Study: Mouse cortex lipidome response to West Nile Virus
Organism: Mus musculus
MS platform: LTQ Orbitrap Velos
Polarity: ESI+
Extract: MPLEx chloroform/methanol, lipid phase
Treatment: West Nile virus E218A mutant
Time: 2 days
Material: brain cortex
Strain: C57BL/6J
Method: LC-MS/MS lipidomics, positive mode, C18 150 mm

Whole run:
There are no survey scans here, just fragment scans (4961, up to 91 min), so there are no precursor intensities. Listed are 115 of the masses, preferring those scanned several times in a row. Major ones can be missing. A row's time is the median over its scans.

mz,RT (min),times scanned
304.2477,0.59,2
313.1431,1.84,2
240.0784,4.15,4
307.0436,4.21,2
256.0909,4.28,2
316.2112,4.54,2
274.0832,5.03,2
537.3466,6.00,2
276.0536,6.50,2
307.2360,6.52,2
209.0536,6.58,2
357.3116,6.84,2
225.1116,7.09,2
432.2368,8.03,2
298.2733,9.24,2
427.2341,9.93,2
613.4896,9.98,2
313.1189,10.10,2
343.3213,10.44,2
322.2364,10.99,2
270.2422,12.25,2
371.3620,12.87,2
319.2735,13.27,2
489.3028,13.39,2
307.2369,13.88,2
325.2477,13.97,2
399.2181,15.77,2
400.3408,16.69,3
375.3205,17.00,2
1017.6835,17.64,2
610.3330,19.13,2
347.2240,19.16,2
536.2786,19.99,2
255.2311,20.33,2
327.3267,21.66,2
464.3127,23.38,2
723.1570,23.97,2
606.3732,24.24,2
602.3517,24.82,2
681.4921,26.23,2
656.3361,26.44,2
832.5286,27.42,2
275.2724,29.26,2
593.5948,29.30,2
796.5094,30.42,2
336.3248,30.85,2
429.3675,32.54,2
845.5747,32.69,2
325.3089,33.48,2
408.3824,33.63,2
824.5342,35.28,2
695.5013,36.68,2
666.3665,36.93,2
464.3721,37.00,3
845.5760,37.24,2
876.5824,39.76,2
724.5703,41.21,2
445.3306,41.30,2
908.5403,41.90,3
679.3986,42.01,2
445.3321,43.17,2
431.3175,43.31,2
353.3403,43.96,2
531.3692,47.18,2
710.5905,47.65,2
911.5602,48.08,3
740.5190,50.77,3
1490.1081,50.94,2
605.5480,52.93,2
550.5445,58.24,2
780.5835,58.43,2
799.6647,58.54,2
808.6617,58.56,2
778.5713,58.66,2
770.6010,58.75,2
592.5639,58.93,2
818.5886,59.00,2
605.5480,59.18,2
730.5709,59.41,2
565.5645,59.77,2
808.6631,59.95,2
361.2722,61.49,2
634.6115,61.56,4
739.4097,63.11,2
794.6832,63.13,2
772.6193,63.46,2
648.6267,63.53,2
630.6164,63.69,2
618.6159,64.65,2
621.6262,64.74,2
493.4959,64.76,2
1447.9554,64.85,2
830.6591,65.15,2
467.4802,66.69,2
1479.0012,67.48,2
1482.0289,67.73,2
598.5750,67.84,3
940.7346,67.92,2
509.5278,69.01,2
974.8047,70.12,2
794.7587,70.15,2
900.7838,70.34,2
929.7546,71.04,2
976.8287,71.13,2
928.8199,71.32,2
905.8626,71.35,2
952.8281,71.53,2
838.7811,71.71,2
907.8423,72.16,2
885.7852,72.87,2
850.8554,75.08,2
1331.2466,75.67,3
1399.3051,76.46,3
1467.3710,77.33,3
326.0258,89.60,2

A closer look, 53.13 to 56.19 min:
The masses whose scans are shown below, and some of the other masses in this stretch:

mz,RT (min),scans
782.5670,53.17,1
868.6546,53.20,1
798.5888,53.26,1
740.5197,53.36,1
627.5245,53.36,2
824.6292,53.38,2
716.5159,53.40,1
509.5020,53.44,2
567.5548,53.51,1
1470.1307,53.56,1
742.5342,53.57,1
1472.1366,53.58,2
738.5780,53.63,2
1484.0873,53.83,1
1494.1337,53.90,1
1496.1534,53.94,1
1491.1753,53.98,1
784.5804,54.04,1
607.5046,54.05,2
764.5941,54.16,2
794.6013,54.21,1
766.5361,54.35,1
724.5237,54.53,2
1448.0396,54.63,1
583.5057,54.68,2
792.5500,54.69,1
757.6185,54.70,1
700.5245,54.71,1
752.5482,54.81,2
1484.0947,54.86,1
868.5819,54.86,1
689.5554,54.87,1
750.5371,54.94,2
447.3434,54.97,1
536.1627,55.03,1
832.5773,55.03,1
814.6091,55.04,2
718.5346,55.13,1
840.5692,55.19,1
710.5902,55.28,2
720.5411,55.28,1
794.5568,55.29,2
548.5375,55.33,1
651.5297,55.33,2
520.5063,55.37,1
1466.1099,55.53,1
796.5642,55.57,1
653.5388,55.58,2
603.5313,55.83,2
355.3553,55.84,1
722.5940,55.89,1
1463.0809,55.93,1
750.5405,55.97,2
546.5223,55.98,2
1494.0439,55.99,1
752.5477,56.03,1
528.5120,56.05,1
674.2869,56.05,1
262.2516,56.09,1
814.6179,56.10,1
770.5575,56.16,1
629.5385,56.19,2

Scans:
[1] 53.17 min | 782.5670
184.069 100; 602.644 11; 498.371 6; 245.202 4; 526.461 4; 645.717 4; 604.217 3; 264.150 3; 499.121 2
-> Ion formula C44H81NO8P+; adduct and structure open. Some main peaks are unassigned, so the spectrum may be mixed.

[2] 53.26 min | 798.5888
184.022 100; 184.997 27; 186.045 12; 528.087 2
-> Ion formula probably C45H83NO8P+. The selected precursor is its M+2 isotope peak.

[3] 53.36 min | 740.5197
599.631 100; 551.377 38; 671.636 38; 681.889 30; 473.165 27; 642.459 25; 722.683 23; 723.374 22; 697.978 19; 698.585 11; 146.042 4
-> Ion formula probably C41H75NO8P+. A better scan would help confirm this. Some main peaks are unassigned, so the spectrum may be mixed.

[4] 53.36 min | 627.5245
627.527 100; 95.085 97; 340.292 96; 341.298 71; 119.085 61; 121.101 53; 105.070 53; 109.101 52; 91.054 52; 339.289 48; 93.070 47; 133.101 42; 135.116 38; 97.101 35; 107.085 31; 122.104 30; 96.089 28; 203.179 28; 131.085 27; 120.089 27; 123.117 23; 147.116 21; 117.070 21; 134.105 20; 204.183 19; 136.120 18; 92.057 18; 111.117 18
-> Ion formula probably C41H69O4+.

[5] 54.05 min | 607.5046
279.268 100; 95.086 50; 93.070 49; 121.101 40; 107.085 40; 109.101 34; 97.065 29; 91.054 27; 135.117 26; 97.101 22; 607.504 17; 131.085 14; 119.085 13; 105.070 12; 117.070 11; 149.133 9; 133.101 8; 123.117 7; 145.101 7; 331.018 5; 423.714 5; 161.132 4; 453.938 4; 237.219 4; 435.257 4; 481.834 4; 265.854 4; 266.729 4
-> Ion formula probably C41H67O3+.
Fragment ions:
91.054: C7H7+
93.070: C7H9+
95.086: C7H11+
97.065: C6H9O+
97.101: C7H13+
105.070: C8H9+
107.085: C8H11+
109.101: C8H13+
117.070: C9H9+
119.085: C9H11+
121.101: C9H13+
123.117: C9H15+
131.085: C10H11+
133.101: C10H13+
135.117: C10H15+
145.101: C11H13+
161.132: C12H17+
279.268: C19H35O+
607.504: precursor

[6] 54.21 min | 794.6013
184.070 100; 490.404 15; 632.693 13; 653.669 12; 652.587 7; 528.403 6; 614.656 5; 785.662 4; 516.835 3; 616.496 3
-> Ion formula probably C46H85NO7P+.

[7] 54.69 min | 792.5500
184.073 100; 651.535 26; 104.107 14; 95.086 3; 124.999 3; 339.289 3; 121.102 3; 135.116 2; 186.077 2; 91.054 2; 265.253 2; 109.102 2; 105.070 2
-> Ion formula probably C45H79NO8P+. (p = 0.85).
Fragment ions:
104.107: C5H14NO+
184.073: C5H15NO4P+
651.535: C43H71O4+ loss of C2H8NO4P

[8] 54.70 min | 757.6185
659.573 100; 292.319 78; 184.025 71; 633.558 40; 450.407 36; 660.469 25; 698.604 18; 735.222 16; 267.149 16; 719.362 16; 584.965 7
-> A weak lead: SM 38:2;O2, C43H85N2O6P, [M+H]+.

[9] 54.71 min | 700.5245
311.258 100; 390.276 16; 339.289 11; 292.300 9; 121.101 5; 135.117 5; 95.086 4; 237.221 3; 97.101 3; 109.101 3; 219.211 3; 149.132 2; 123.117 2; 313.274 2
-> Probably PE O-34:3, C39H74NO7P, as [M+H]+. (p = 0.89).
Fragment ions:
121.101: C9H13+
135.117: C10H15+
292.300: C20H38N+
311.258: C19H35O3+
339.289: C21H39O3+
390.276: C20H41NO4P+

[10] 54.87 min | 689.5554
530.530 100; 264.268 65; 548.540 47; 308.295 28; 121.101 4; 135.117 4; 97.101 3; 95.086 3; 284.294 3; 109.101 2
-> A weak lead: PE-Cer 36:1;O2, C38H77N2O6P, [M+H]+. (p = 0.56).
Fragment ions:
121.101: C9H13+
264.268: C18H34N+
308.295: C20H38NO+
530.530: C36H68NO+
548.540: C36H70NO2+ loss of C2H8NO4P

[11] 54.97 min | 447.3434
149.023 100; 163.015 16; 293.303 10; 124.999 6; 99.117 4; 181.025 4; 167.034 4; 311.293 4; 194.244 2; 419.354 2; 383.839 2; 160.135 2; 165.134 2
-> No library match. Tentative formulas, best first: C28H47O4+ 0.23; C26H48NaO4+ 0.09.

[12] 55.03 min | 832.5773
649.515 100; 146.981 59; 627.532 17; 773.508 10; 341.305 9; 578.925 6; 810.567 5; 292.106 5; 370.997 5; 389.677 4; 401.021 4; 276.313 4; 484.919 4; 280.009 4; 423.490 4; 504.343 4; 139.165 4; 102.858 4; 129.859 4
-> Ion formula C46H84NNaO8P+; adduct and structure open. (p = 0.91).
Fragment ions:
146.981: C2H5NaO4P+
292.106: C13H20NNaO3P+
341.305: C21H41O3+
773.508: C43H75NaO8P+ loss of C3H9N

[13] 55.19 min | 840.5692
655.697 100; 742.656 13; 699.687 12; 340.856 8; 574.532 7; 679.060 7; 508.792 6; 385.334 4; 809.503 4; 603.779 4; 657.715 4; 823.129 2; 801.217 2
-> Ion formula probably C46H83NO10P+. A better scan would help confirm this. Some main peaks are unassigned, so the spectrum may be mixed.

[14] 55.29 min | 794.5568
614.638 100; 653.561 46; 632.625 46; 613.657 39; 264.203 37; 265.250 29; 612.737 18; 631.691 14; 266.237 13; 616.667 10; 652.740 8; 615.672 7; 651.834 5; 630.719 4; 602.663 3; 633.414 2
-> Ion formula probably C45H79NO8P+. The selected precursor is its M+2 isotope peak.

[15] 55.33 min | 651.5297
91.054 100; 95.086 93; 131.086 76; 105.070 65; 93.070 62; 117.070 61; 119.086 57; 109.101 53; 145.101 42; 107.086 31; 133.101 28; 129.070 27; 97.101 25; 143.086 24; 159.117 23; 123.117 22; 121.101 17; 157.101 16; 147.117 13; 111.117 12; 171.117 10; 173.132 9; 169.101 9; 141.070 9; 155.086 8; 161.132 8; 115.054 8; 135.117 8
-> Ion C43H71O4+, likely [M+H-H2O]+ of C43H72O5; structure open. (p = 0.95).
Fragment ions:
91.054: C7H7+
93.070: C7H9+
95.086: C7H11+
97.101: C7H13+
105.070: C8H9+
107.086: C8H11+
109.101: C8H13+
111.117: C8H15+
115.054: C9H7+
117.070: C9H9+
119.086: C9H11+
121.101: C9H13+
123.117: C9H15+
129.070: C10H9+
131.086: C10H11+
133.101: C10H13+
135.117: C10H15+
141.070: C11H9+
143.086: C11H11+
145.101: C11H13+
147.117: C11H15+
155.086: C12H11+
157.101: C12H13+
159.117: C12H15+
161.132: C12H17+
169.101: C13H13+
171.117: C13H15+
173.132: C13H17+

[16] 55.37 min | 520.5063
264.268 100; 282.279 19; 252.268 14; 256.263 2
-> Probably Cer 34:1;O2, C34H67NO3, as [M+H-H2O]+. (p = 0.75).
Fragment ions:
252.268: C17H34N+
264.268: C18H34N+
282.279: C18H36NO+

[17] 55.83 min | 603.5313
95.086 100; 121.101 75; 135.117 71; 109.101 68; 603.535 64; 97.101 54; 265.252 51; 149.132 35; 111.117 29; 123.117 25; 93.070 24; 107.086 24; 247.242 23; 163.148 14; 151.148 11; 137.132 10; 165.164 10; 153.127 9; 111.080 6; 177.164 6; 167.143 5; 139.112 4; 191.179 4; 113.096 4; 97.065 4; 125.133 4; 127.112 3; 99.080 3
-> Ion C39H71O4+, likely [M+H-H2O]+ of C39H72O5; structure open. (p = 0.96). Likely class: Glycerolipids.
Fragment ions:
93.070: C7H9+
95.086: C7H11+
97.101: C7H13+
107.086: C8H11+
109.101: C8H13+
111.080: C7H11O+
111.117: C8H15+
121.101: C9H13+
123.117: C9H15+
135.117: C10H15+
137.132: C10H17+
149.132: C11H17+
151.148: C11H19+
153.127: C10H17O+
163.148: C12H19+
165.164: C12H21+
167.143: C11H19O+
177.164: C13H21+
247.242: C18H31+
265.252: C18H33O+
603.535: precursor

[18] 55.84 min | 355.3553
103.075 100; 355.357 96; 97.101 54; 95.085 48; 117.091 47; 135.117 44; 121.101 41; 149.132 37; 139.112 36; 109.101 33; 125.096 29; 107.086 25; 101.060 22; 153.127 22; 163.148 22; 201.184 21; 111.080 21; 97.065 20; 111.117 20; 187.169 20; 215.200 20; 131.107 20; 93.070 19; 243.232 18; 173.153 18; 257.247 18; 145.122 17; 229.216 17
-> Tentatively Methyl behenate, CCCCCCCCCCCCCCCCCCCCCC(=O)OC or a related isomer (C23H46O2, [M+H]+). (p = 0.52).
Possible structures for C23H46O2 [M+H]+ (probability):
Methyl behenate, CCCCCCCCCCCCCCCCCCCCCC(=O)OC 0.41
not listed 0.59
Fragment ions:
93.070: C7H9+
95.085: C7H11+
97.065: C6H9O+
97.101: C7H13+
101.060: C5H9O2+
103.075: C5H11O2+
107.086: C8H11+
109.101: C8H13+
111.080: C7H11O+
111.117: C8H15+
117.091: C6H13O2+
121.101: C9H13+
125.096: C8H13O+
131.107: C7H15O2+
135.117: C10H15+
139.112: C9H15O+
145.122: C8H17O2+
149.132: C11H17+
153.127: C10H17O+
163.148: C12H19+
173.153: C10H21O2+ loss of C13H26
187.169: C11H23O2+ loss of C12H24
201.184: C12H25O2+ loss of C11H22
215.200: C13H27O2+ loss of C10H20
229.216: C14H29O2+ loss of C9H18
243.232: C15H31O2+ loss of C8H16
257.247: C16H33O2+ loss of C7H14
355.357: precursor

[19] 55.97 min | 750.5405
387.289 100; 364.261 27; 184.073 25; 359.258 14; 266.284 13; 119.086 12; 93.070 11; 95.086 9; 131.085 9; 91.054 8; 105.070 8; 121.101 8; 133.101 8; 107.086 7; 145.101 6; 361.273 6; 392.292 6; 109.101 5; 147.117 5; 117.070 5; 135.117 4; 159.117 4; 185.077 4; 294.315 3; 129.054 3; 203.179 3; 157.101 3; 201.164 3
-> Ion formula C43H77NO7P+; adduct and structure open. (p = 1.00). Likely class: Glycerophospholipids.
Fragment ions:
91.054: C7H7+
93.070: C7H9+
95.086: C7H11+
105.070: C8H9+
107.086: C8H11+
109.101: C8H13+
117.070: C9H9+
119.086: C9H11+
121.101: C9H13+
131.085: C10H11+
133.101: C10H13+
135.117: C10H15+
145.101: C11H13+
147.117: C11H15+
159.117: C12H15+
184.073: C5H15NO4P+
266.284: C18H36N+
359.258: C23H35O3+
361.273: C23H37O3+
364.261: C18H39NO4P+
387.289: C25H39O3+
392.292: C20H43NO4P+

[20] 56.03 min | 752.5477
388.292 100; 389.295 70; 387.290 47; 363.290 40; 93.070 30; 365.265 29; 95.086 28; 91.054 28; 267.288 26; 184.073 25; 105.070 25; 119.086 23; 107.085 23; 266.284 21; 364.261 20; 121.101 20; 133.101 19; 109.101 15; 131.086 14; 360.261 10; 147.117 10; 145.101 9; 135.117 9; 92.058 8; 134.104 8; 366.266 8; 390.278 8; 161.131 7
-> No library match. No confident formula. Fragments with one fitting formula: 147.117 C11H15+, 145.101 C11H13+, 135.117 C10H15+, 133.101 C10H13+, 131.086 C10H11+, 121.101 C9H13+, 119.086 C9H11+, 109.101 C8H13+, 107.085 C8H11+, 105.070 C8H9+, 95.086 C7H11+, 93.070 C7H9+, 91.054 C7H7+.

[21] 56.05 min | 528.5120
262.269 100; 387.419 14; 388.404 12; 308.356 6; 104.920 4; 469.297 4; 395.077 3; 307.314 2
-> Ion formula probably C36H66NO+. This ion alone may not settle the call. Some main peaks are unassigned, so the spectrum may be mixed.

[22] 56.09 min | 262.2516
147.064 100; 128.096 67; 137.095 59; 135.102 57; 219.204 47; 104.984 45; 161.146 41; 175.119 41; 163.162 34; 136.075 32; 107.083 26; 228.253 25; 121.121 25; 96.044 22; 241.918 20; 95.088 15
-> Ion formula C18H32N+; adduct and structure open. A better scan would help confirm this. Some main peaks are unassigned, so the spectrum may be mixed.

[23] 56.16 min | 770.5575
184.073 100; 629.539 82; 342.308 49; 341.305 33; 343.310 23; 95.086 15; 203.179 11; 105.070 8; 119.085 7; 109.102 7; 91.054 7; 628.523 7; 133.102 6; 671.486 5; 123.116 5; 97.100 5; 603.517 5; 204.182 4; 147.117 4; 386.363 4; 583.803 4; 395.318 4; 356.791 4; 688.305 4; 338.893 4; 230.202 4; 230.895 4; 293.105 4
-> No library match. No confident formula. Mass differences fit C2H8NO4P to 629.539. Fragments with one fitting formula: 133.102 C10H13+, 119.085 C9H11+, 109.102 C8H13+, 105.070 C8H9+, 95.086 C7H11+, 91.054 C7H7+.

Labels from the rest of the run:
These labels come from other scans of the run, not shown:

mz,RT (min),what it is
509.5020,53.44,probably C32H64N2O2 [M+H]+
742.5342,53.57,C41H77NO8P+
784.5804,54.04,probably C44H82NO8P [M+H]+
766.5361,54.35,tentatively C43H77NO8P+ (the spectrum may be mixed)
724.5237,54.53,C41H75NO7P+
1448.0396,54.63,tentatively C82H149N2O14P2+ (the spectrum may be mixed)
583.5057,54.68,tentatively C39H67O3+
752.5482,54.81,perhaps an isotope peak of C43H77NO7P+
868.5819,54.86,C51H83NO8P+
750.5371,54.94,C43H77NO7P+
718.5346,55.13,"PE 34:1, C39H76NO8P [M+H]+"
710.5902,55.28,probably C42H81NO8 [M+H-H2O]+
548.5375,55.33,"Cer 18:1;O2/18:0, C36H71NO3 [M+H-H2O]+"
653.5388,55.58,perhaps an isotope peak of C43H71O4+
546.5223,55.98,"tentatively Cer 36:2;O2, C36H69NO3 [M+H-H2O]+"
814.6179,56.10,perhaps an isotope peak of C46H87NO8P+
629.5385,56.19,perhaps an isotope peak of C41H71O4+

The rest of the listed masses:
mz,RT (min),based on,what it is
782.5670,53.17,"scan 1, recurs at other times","probably C44H81NO8P+ (the spectrum may be mixed) (perhaps background, or a peak's tail)"
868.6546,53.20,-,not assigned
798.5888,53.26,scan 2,perhaps an isotope peak of C45H83NO8P+
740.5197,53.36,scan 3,tentatively C41H75NO8P+ (the spectrum may be mixed)
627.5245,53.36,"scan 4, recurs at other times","perhaps an isotope peak of C41H69O4+ (perhaps background, or a peak's tail)"
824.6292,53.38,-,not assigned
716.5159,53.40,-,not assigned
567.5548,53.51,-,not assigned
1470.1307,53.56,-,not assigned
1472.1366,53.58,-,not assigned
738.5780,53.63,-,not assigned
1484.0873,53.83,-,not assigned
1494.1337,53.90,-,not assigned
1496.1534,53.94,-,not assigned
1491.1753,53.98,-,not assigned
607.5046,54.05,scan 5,tentatively C41H67O3+
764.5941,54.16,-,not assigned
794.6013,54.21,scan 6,tentatively C46H85NO7P+
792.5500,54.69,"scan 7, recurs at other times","tentatively C45H79NO8P+ (perhaps background, or a peak's tail)"
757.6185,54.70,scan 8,"tentatively SM 38:2;O2, C43H85N2O6P [M+H]+"
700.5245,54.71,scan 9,"likely PE O-34:3, C39H74NO7P [M+H]+"
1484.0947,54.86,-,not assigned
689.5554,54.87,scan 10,"tentatively PE-Cer 36:1;O2, C38H77N2O6P [M+H]+"
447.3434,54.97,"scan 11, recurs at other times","not assigned (perhaps background, or a peak's tail)"
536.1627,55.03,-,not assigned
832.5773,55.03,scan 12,C46H84NNaO8P+
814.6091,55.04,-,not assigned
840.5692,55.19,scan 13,tentatively C46H83NO10P+ (the spectrum may be mixed)
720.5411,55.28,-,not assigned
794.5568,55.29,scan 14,perhaps an isotope peak of C45H79NO8P+
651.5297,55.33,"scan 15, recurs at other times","probably C43H72O5 [M+H-H2O]+ (perhaps background, or a peak's tail)"
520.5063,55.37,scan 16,"likely Cer 34:1;O2, C34H67NO3 [M+H-H2O]+"
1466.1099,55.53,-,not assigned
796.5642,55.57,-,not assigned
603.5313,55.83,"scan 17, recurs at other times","probably C39H72O5 [M+H-H2O]+ (perhaps background, or a peak's tail)"
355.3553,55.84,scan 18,"tentatively Methyl behenate or an isomer, C23H46O2 [M+H]+"
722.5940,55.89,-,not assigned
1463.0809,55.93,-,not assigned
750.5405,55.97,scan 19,C43H77NO7P+
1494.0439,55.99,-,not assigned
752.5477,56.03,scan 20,not assigned
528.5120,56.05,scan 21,tentatively C36H66NO+ (the spectrum may be mixed)
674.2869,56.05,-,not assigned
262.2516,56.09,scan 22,probably C18H32N+ (the spectrum may be mixed)
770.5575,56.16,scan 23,not assigned